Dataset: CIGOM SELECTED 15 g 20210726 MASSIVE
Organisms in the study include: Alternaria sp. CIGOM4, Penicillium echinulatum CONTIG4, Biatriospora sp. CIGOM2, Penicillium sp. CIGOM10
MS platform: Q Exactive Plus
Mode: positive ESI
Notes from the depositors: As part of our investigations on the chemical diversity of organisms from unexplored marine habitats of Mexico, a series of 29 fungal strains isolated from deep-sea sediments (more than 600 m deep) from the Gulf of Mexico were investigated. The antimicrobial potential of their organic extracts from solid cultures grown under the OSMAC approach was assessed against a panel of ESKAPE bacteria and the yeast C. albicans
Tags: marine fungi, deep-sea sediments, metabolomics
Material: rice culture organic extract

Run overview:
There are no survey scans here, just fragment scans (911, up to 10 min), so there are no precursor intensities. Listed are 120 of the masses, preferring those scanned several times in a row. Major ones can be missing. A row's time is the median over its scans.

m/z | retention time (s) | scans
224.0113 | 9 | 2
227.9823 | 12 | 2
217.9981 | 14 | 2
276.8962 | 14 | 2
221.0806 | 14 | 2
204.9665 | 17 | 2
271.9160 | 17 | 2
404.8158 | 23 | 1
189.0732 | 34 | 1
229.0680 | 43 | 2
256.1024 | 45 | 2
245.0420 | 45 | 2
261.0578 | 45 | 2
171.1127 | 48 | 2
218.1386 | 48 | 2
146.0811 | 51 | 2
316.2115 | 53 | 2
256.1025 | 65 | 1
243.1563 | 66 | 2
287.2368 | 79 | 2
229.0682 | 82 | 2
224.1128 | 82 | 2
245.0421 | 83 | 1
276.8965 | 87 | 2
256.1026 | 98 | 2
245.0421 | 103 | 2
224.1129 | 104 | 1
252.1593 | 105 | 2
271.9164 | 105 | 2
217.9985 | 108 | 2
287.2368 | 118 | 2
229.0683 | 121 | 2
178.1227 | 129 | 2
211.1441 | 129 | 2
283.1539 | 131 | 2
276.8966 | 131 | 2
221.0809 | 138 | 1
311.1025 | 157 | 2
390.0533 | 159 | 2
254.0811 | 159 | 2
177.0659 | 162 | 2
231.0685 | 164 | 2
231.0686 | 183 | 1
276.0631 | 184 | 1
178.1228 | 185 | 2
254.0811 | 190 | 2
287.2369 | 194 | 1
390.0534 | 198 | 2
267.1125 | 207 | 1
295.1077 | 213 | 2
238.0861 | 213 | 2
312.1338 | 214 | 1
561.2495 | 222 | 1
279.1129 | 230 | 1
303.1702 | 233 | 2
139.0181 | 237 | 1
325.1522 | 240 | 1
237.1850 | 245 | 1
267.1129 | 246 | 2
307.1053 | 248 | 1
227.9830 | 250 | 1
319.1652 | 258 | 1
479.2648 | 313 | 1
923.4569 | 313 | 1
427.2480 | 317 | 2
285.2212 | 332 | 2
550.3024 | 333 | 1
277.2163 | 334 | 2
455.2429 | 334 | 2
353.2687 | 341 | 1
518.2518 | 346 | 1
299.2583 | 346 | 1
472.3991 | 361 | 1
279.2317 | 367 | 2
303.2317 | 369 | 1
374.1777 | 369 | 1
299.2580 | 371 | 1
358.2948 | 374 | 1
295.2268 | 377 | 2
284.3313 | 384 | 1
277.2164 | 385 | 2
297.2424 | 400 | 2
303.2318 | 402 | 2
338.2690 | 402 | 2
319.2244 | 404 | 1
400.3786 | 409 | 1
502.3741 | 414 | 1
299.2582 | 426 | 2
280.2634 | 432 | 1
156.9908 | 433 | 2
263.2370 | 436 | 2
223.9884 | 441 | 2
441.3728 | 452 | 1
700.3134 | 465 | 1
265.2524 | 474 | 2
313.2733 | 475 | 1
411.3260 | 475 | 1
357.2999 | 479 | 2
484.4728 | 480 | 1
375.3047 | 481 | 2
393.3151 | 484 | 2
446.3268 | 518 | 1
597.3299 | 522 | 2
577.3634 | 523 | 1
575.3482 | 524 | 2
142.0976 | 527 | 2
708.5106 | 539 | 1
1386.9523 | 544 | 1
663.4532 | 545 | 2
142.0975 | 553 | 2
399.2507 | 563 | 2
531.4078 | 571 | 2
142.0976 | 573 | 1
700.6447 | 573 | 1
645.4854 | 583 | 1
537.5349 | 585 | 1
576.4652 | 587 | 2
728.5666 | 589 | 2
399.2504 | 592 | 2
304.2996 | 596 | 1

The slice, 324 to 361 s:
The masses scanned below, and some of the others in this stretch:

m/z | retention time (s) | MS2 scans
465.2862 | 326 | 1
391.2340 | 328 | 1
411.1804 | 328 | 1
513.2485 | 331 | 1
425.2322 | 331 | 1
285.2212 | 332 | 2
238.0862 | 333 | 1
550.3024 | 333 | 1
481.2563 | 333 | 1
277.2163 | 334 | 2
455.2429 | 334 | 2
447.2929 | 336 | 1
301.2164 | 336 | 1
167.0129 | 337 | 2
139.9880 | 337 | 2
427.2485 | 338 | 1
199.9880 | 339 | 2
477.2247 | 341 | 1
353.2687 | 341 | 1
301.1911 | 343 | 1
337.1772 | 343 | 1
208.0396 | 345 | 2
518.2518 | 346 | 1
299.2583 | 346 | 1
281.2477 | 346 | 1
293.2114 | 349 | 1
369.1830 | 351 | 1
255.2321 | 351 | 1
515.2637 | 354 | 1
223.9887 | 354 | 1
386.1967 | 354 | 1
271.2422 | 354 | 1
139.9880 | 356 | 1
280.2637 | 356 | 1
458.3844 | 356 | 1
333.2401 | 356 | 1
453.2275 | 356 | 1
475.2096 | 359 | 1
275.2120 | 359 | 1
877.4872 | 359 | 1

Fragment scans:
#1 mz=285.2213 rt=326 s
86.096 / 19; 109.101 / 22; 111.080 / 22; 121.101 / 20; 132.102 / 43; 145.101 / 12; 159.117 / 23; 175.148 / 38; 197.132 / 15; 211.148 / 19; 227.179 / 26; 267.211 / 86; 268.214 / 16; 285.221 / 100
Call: Precursor loses H2O to 267.211. Small ions: 159.117 C12H15+, 145.101 C11H13+, 121.101 C9H13+, 111.080 C7H11O+, 109.101 C8H13+. No formula scored well. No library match.

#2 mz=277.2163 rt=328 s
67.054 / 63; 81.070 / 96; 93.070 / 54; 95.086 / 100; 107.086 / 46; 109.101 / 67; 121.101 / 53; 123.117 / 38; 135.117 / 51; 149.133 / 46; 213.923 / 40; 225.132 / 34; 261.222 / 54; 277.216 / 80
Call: Ion formula C18H29O2+; adduct and structure open. (p = 1.00).
Peak formulas, by exact mass: 67.054 C5H7+ | 81.070 C6H9+ (C12H20O2 lost) | 93.070 C7H9+ (C11H20O2 lost) | 95.086 C7H11+ (C11H18O2 lost) | 107.086 C8H11+ (C10H18O2 lost) | 109.101 C8H13+ (C10H16O2 lost) | 121.101 C9H13+ (C9H16O2 lost) | 123.117 C9H15+ (C9H14O2 lost) | 135.117 C10H15+ (C8H14O2 lost) | 149.133 C11H17+ (C7H12O2 lost) | 277.216 precursor

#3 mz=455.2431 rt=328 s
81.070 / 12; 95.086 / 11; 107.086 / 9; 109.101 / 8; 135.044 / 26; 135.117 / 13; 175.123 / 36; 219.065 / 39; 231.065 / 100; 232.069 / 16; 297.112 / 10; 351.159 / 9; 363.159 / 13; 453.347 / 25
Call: Best ion formula, uncertain: C27H35O6+. (p = 0.80).
Peak formulas, by exact mass: 81.070 C6H9+ | 95.086 C7H11+ | 107.086 C8H11+ | 109.101 C8H13+ | 135.044 C8H7O2+ | 135.117 C10H15+ | 219.065 C12H11O4+ | 231.065 C13H11O4+ | 297.112 C18H17O4+ (C9H18O2 lost) | 351.159 C22H23O4+ (C5H12O2 lost)
Structure candidates for C27H34O6 [M+H]+, most likely first: 3-epiarigsugacin E, COc1ccc(-c2cc3c(c(=O)o2)CC2C(C)(CCC4(O)C(C)(C)C(O)CCC24C)O3)cc1: 0.32 | other: 0.68

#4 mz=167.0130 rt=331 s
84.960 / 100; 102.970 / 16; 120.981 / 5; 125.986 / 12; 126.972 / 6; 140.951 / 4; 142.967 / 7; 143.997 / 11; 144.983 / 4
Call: Reads as inorganic or metal-containing ion. (p = 0.80)

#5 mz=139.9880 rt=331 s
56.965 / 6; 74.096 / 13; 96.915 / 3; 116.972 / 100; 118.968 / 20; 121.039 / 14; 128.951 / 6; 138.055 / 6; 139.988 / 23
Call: Reads as inorganic or metal-containing ion. (p = 0.80)

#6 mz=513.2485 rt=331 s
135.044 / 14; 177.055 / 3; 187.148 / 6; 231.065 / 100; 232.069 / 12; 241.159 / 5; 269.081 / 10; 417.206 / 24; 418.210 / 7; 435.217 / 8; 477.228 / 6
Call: Likely formula C29H36O8 ([M+H]+, ion C29H37O8+). (p = 0.99).
Peak formulas, by exact mass: 135.044 C8H7O2+ | 187.148 C14H19+ | 231.065 C13H11O4+ | 241.159 C17H21O+ | 269.081 C16H13O4+ | 417.206 C27H29O4+ | 435.217 C27H31O5+ (C2H6O3 lost) | 477.228 C29H33O6+ (2 H2O lost)
Structure candidates for C29H36O8 [M+H]+, most likely first: Arisugacin D, COc1ccc(-c2cc3c(c(=O)o2)CC2(O)C(C)(CCC4(O)C(C)(C)C(OC(C)=O)CCC24C)O3)cc1: 0.21 | other: 0.79

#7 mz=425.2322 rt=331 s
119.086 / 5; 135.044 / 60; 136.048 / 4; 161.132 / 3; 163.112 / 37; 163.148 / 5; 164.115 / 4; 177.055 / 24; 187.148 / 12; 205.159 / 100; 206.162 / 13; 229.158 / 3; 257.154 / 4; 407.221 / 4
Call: Likely formula C26H32O5 ([M+H]+, ion C26H33O5+). (p = 0.83).
Peak formulas, by exact mass: 119.086 C9H11+ | 135.044 C8H7O2+ | 163.112 C11H15O+ | 163.148 C12H19+ | 177.055 C10H9O3+ | 187.148 C14H19+ | 205.159 C14H21O+ | 257.154 C17H21O2+ (C9H12O3 lost) | 407.221 C26H31O4+ (H2O lost)

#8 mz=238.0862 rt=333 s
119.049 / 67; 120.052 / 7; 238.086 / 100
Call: Best ion formula, uncertain: C15H12NO2+. (p = 0.73).
Peak formulas, by exact mass: 119.049 C8H7O+ (C7H5NO lost) | 238.086 precursor

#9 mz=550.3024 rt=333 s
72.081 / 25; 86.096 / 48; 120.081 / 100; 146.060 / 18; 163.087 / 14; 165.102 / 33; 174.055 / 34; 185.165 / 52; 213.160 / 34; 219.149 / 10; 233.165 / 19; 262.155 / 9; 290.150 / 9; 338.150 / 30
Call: Best ion formula, uncertain: C30H40N5O5+. (p = 0.79).
Peak formulas, by exact mass: 72.081 C4H10N+ | 86.096 C5H12N+ | 120.081 C8H10N+ | 146.060 C9H8NO+ | 163.087 C9H11N2O+ | 165.102 C9H13N2O+ | 174.055 C10H8NO2+ | 185.165 C10H21N2O+ | 213.160 C11H21N2O2+ | 219.149 C13H19N2O+ | 233.165 C14H21N2O+ | 262.155 C14H20N3O2+ | 290.150 C15H20N3O3+ | 338.150 C19H20N3O3+

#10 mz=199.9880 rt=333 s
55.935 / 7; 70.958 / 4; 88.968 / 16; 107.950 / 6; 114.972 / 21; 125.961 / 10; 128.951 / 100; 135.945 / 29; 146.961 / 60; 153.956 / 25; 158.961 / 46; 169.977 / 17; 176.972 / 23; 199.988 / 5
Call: Reads as inorganic or metal-containing ion. (p = 0.80)

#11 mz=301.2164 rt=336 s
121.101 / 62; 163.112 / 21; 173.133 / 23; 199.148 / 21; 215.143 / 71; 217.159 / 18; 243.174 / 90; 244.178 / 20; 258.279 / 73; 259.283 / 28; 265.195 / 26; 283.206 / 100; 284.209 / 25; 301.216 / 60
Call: Likely formula C20H28O2 ([M+H]+, ion C20H29O2+). (p = 0.76).
Peak formulas, by exact mass: 121.101 C9H13+ (C11H16O2 lost) | 163.112 C11H15O+ (C9H14O lost) | 173.133 C13H17+ (C7H12O2 lost) | 199.148 C15H19+ (C5H10O2 lost) | 215.143 C15H19O+ (C5H10O lost) | 217.159 C15H21O+ (C5H8O lost) | 243.174 C17H23O+ (C3H6O lost) | 265.195 C20H25+ (2 H2O lost) | 283.206 C20H27O+ (H2O lost) | 301.216 precursor
Structure candidates for C20H28O2 [M+H]+, most likely first: 11-cis-3-hydroxyretinal, CC(C=CC=C(C)C=CC1=C(C)CC(O)CC1(C)C)=CC=O: 0.09 | CC(C)(O)c1ccc2c(c1)CCC1C(C)(C)C(=O)CCC21C: 0.03 | other: 0.88

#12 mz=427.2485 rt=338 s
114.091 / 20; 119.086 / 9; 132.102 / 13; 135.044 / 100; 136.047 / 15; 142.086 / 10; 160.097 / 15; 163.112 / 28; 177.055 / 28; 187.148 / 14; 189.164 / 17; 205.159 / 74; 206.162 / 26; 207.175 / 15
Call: Best ion formula, uncertain: C26H35O5+. (p = 0.62).
Peak formulas, by exact mass: 119.086 C9H11+ | 135.044 C8H7O2+ | 163.112 C11H15O+ | 177.055 C10H9O3+ | 187.148 C14H19+ | 189.164 C14H21+ | 205.159 C14H21O+ | 207.175 C14H23O+

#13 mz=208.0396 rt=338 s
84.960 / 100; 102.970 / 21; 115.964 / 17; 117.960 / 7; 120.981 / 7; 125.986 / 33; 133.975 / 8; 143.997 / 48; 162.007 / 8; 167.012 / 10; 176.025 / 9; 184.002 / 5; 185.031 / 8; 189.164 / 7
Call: Likely calcium adduct ion: CaC7H10N3O2+. (p = 0.80)

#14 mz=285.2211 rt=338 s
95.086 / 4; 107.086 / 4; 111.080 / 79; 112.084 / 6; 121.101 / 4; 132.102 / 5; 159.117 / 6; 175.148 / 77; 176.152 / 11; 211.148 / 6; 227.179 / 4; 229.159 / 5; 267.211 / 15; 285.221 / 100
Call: Ion formula C20H29O+; adduct and structure open. (p = 1.00).
Peak formulas, by exact mass: 95.086 C7H11+ (C13H18O lost) | 107.086 C8H11+ (C12H18O lost) | 111.080 C7H11O+ (C13H18 lost) | 121.101 C9H13+ (C11H16O lost) | 159.117 C12H15+ (C8H14O lost) | 175.148 C13H19+ (C7H10O lost) | 211.148 C16H19+ (C4H10O lost) | 227.179 C17H23+ (C3H6O lost) | 229.159 C16H21O+ (C4H8 lost) | 267.211 C20H27+ (H2O lost) | 285.221 precursor

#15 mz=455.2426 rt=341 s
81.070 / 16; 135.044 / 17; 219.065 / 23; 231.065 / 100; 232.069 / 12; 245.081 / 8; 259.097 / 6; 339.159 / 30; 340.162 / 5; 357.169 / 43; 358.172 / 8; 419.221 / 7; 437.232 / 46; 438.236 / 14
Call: Ion formula C27H35O6+; adduct and structure open. (p = 0.99).
Peak formulas, by exact mass: 81.070 C6H9+ | 135.044 C8H7O2+ | 219.065 C12H11O4+ | 231.065 C13H11O4+ | 245.081 C14H13O4+ | 259.097 C15H15O4+ (C12H20O2 lost) | 339.159 C21H23O4+ (C6H12O2 lost) | 357.169 C21H25O5+ (C6H10O lost) | 419.221 C27H31O4+ (2 H2O lost) | 437.232 C27H33O5+ (H2O lost)

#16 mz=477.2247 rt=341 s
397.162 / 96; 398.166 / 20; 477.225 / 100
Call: Likely formula C27H34O6 ([M+Na]+, ion C27H34NaO6+). This ion alone may not settle the call. (p = 0.88).
Peak formulas, by exact mass: 397.162 C21H26NaO6+ (C6H8 lost) | 477.225 precursor

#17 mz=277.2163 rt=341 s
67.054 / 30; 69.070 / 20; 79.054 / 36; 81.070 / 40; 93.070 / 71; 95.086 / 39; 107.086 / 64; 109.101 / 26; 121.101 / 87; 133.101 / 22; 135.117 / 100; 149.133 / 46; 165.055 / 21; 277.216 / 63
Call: Ion formula C18H29O2+; adduct and structure open. (p = 1.00).
Peak formulas, by exact mass: 67.054 C5H7+ | 69.070 C5H9+ | 79.054 C6H7+ (C12H22O2 lost) | 81.070 C6H9+ (C12H20O2 lost) | 93.070 C7H9+ (C11H20O2 lost) | 95.086 C7H11+ (C11H18O2 lost) | 107.086 C8H11+ (C10H18O2 lost) | 109.101 C8H13+ (C10H16O2 lost) | 121.101 C9H13+ (C9H16O2 lost) | 133.101 C10H13+ (C8H16O2 lost) | 135.117 C10H15+ (C8H14O2 lost) | 149.133 C11H17+ (C7H12O2 lost) | 277.216 precursor

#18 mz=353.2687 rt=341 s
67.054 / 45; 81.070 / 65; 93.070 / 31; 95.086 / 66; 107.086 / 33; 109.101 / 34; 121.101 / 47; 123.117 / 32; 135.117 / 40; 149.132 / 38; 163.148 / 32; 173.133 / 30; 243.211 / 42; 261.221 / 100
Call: Lipid MG 18:3 (C21H36O4, [M+H]+); chains and positions are not fixed. (p = 0.93).
Peak formulas, by exact mass: 67.054 C5H7+ | 81.070 C6H9+ | 93.070 C7H9+ | 95.086 C7H11+ | 107.086 C8H11+ | 109.101 C8H13+ | 121.101 C9H13+ | 123.117 C9H15+ | 135.117 C10H15+ | 149.132 C11H17+ | 163.148 C12H19+ (C9H18O4 lost) | 173.133 C13H17+ | 243.211 C18H27+ | 261.221 C18H29O+ (C3H8O3 lost)

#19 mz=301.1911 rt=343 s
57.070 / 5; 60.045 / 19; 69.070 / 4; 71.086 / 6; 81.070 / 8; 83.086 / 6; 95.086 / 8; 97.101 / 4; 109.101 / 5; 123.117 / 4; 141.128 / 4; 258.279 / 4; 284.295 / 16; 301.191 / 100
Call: Small ions: 141.128 C9H17O+, 123.117 C9H15+, 109.101 C8H13+, 97.101 C7H13+, 95.086 C7H11+, 83.086 C6H11+, 81.070 C6H9+, 71.086 C5H11+, 69.070 C5H9+, 60.045 C2H6NO+, 57.070 C4H9+. No formula scored well. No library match.

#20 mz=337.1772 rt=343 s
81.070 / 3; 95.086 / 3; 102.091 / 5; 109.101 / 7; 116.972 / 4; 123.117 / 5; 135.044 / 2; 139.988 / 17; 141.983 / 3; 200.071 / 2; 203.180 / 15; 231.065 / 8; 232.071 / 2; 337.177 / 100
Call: Small ions: 123.117 C9H15+, 109.101 C8H13+, 102.091 C5H12NO+, 95.086 C7H11+, 81.070 C6H9+. No formula scored well. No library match.

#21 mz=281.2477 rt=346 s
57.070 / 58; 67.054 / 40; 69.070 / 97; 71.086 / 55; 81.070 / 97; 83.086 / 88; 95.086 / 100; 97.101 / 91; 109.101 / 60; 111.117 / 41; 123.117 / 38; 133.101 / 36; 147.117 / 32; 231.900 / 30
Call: Ion formula C18H33O2+; adduct and structure open. (p = 1.00). Likely class: Fatty Acyls.
Peak formulas, by exact mass: 57.070 C4H9+ | 67.054 C5H7+ | 69.070 C5H9+ | 71.086 C5H11+ | 81.070 C6H9+ | 83.086 C6H11+ (C12H22O2 lost) | 95.086 C7H11+ (C11H22O2 lost) | 97.101 C7H13+ (C11H20O2 lost) | 109.101 C8H13+ (C10H20O2 lost) | 111.117 C8H15+ (C10H18O2 lost) | 123.117 C9H15+ (C9H18O2 lost) | 133.101 C10H13+ | 147.117 C11H15+

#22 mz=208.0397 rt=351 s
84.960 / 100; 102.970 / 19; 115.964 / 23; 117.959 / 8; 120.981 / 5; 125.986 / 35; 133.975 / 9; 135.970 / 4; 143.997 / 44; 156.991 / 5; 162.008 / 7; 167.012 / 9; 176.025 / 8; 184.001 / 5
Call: Likely calcium adduct ion: CaC7H10N3O2+. (p = 0.80)

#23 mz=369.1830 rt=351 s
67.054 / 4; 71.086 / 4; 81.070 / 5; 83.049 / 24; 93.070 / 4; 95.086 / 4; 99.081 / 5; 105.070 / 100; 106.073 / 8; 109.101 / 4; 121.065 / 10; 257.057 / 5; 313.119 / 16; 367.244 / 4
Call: Tentative formulas, best first: C19H30O5P+ 0.62. Top candidate: [M+H]+ of C19H29O5P. If C19H30O5P+: assigned ions: 313.119 C15H22O5P+, 257.057 C11H14O5P+, 121.065 C8H9O+, 105.070 C8H9+, 99.081 C6H11O+, 93.070 C7H9+, 83.049 C5H7O+, 81.070 C6H9+, 71.086 C5H11+, 67.054 C5H7+. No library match.

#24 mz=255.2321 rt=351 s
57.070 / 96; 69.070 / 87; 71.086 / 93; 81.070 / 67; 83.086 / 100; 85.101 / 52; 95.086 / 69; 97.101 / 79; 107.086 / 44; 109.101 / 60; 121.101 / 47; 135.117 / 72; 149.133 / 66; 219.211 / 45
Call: Ion formula C16H31O2+; adduct and structure open. (p = 1.00).
Peak formulas, by exact mass: 57.070 C4H9+ (C12H22O2 lost) | 69.070 C5H9+ (C11H22O2 lost) | 71.086 C5H11+ (C11H20O2 lost) | 81.070 C6H9+ (C10H22O2 lost) | 83.086 C6H11+ (C10H20O2 lost) | 85.101 C6H13+ (C10H18O2 lost) | 95.086 C7H11+ (C9H20O2 lost) | 97.101 C7H13+ (C9H18O2 lost) | 107.086 C8H11+ | 109.101 C8H13+ (C8H18O2 lost) | 121.101 C9H13+ | 135.117 C10H15+ | 219.211 C16H27+ (2 H2O lost)

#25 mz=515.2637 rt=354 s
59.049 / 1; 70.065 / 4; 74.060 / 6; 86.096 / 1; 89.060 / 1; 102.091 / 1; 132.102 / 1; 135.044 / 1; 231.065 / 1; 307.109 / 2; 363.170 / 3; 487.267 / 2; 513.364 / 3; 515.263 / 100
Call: Small ions: 132.102 C6H14NO2+, 102.091 C5H12NO+, 89.060 C4H9O2+, 86.096 C5H12N+, 74.060 C3H8NO+, 70.065 C4H8N+, 59.049 C3H7O+. Possible markers: 86.096 (leucine or isoleucine immonium), 70.065 (proline immonium). No formula scored well. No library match.

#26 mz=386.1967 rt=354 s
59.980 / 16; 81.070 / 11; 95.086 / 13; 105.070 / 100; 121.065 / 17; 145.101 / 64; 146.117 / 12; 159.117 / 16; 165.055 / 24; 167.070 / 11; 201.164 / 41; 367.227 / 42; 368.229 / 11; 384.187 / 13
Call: Best ion formula, uncertain: C22H28NO5+. (p = 0.53).
Peak formulas, by exact mass: 81.070 C6H9+ | 95.086 C7H11+ | 105.070 C8H9+ | 121.065 C8H9O+ | 145.101 C11H13+ | 146.117 C7H16NO2+ | 159.117 C12H15+ | 165.055 C9H9O3+ | 167.070 C9H11O3+ | 201.164 C15H21+ (C7H7NO5 lost)

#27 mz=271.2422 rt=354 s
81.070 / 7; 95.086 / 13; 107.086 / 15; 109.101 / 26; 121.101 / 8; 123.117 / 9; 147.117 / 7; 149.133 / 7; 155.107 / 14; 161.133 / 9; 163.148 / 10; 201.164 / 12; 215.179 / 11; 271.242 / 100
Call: Ion formula C20H31+; adduct and structure open. (p = 1.00).
Peak formulas, by exact mass: 81.070 C6H9+ (C14H22 lost) | 95.086 C7H11+ (C13H20 lost) | 107.086 C8H11+ (C12H20 lost) | 109.101 C8H13+ (C12H18 lost) | 121.101 C9H13+ (C11H18 lost) | 123.117 C9H15+ (C11H16 lost) | 147.117 C11H15+ (C9H16 lost) | 149.133 C11H17+ (C9H14 lost) | 161.133 C12H17+ (C8H14 lost) | 163.148 C12H19+ (C8H12 lost) | 201.164 C15H21+ (C5H10 lost) | 215.179 C16H23+ (C4H8 lost) | 271.242 precursor

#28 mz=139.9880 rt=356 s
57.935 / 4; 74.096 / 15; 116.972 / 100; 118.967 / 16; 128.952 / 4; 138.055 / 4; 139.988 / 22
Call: Reads as inorganic or metal-containing ion. (p = 0.80)

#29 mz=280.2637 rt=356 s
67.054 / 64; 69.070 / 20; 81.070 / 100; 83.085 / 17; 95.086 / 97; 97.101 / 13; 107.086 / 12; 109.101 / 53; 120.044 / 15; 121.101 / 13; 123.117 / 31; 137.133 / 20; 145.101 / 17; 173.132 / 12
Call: Ion formula C18H34NO+; adduct and structure open. (p = 1.00). Likely class: Fatty Acyls.
Peak formulas, by exact mass: 67.054 C5H7+ | 69.070 C5H9+ | 81.070 C6H9+ (C12H25NO lost) | 83.085 C6H11+ (C12H23NO lost) | 95.086 C7H11+ (C11H23NO lost) | 97.101 C7H13+ (C11H21NO lost) | 107.086 C8H11+ (C10H23NO lost) | 109.101 C8H13+ (C10H21NO lost) | 121.101 C9H13+ (C9H21NO lost) | 123.117 C9H15+ (C9H19NO lost) | 137.133 C10H17+ (C8H17NO lost) | 145.101 C11H13+

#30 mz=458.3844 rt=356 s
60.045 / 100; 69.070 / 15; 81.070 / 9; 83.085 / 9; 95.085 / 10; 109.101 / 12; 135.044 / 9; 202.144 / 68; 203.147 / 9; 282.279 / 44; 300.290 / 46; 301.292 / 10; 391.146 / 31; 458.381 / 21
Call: Tentatively the lipid Cer 26:0;O5 (C26H53NO6, [M+H-H2O]+). (p = 0.53).
Peak formulas, by exact mass: 60.045 C2H6NO+ | 69.070 C5H9+ | 81.070 C6H9+ | 83.085 C6H11+ | 95.085 C7H11+ | 109.101 C8H13+ | 135.044 C8H7O2+ | 202.144 C10H20NO3+ | 282.279 C18H36NO+ (C8H16O4 lost) | 300.290 C18H38NO2+ (C8H14O3 lost) | 458.381 precursor

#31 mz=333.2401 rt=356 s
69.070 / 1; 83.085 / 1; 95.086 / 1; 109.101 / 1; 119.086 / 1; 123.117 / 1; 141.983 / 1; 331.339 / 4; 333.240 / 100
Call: Small ions: 123.117 C9H15+, 119.086 C9H11+, 109.101 C8H13+, 95.086 C7H11+, 83.085 C6H11+, 69.070 C5H9+. No formula scored well. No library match.

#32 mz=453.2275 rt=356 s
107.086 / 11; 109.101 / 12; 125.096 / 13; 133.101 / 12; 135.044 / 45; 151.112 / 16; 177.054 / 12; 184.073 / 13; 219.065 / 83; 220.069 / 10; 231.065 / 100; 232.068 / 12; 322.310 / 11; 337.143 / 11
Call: Ion formula C27H33O6+; adduct and structure open. (p = 0.95).
Peak formulas, by exact mass: 107.086 C8H11+ | 109.101 C8H13+ | 125.096 C8H13O+ | 133.101 C10H13+ | 135.044 C8H7O2+ | 151.112 C10H15O+ | 177.054 C10H9O3+ | 219.065 C12H11O4+ | 231.065 C13H11O4+ | 337.143 C21H21O4+ (C6H12O2 lost)

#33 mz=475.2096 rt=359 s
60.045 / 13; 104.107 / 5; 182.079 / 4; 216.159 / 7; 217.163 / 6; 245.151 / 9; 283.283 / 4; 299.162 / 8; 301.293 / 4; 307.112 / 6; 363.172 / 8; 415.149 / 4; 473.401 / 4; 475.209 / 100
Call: Small ions: 104.107 C5H14NO+, 60.045 C2H6NO+. Possible markers: 104.107 (choline). No formula scored well. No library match.

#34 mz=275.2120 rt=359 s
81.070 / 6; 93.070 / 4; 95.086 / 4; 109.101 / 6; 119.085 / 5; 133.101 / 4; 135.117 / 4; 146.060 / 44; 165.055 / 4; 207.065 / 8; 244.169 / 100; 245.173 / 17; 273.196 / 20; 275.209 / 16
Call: Best ion formula, uncertain: C17H27N2O+. (p = 0.55).
Peak formulas, by exact mass: 81.070 C6H9+ (C11H18N2O lost) | 93.070 C7H9+ (C10H18N2O lost) | 95.086 C7H11+ (C10H16N2O lost) | 109.101 C8H13+ (C9H14N2O lost) | 119.085 C9H11+ (C8H16N2O lost) | 133.101 C10H13+ (C7H14N2O lost) | 146.060 C9H8NO+ (C8H19N lost) | 244.169 C16H22NO+ (CH5N lost) | 275.209 precursor
Structure candidates for C17H26N2O [M+H]+, most likely first: alpha-Obscurine, CC1CC2CC3=C(CCC(O)=N3)C3(C1)C2CCCN3C: 0.21 | CNC(C)c1ccc(N2CCC3CCCCC32)cc1O: 0.04 | other: 0.75

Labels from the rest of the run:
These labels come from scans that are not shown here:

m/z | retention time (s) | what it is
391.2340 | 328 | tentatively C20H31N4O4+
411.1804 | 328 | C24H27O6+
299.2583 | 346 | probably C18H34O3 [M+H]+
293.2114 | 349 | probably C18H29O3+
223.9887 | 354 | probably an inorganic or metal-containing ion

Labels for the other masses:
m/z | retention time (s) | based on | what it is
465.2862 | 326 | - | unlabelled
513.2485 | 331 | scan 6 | probably C29H36O8 [M+H]+
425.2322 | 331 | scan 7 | probably C26H32O5 [M+H]+
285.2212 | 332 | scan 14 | C20H29O+
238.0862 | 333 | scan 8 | tentatively C15H12NO2+
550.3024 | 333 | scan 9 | tentatively C30H40N5O5+
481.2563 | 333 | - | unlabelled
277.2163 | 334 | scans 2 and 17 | C18H29O2+
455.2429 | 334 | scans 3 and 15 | tentatively C27H35O6+
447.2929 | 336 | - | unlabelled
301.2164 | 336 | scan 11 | probably C20H28O2 [M+H]+
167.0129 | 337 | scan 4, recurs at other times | probably an inorganic or metal-containing ion (perhaps background, or a peak's tail)
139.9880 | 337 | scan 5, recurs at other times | probably an inorganic or metal-containing ion (perhaps background, or a peak's tail)
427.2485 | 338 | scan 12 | tentatively C26H35O5+
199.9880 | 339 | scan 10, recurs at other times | probably an inorganic or metal-containing ion (perhaps background, or a peak's tail)
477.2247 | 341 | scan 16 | probably C27H34O6 [M+Na]+
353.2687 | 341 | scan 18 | MG 18:3, C21H36O4 [M+H]+
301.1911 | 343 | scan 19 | unlabelled
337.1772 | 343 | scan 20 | unlabelled
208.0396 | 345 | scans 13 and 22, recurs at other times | probably a calcium adduct ion (perhaps background, or a peak's tail)
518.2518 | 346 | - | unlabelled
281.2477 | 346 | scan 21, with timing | probably [M+H-H2O]+ of the molecule that gives 299.2583 (C18H34O3)
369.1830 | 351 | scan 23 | unlabelled
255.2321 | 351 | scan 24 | C16H31O2+
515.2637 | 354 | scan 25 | unlabelled
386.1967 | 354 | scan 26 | tentatively C22H28NO5+
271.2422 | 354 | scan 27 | C20H31+
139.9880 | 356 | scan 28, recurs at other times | probably an inorganic or metal-containing ion (perhaps background, or a peak's tail)
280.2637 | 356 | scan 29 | C18H34NO+
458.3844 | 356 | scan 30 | tentatively Cer 26:0;O5, C26H53NO6 [M+H-H2O]+
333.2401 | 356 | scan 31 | unlabelled
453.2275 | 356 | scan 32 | C27H33O6+
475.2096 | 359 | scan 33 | unlabelled
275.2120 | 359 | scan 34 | tentatively C17H27N2O+
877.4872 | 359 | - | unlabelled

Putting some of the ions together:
- At 346 s, 2 masses probably come from one molecule, C18H34O3: 299.2583 [M+H]+ and 281.2477 [M+H-H2O]+.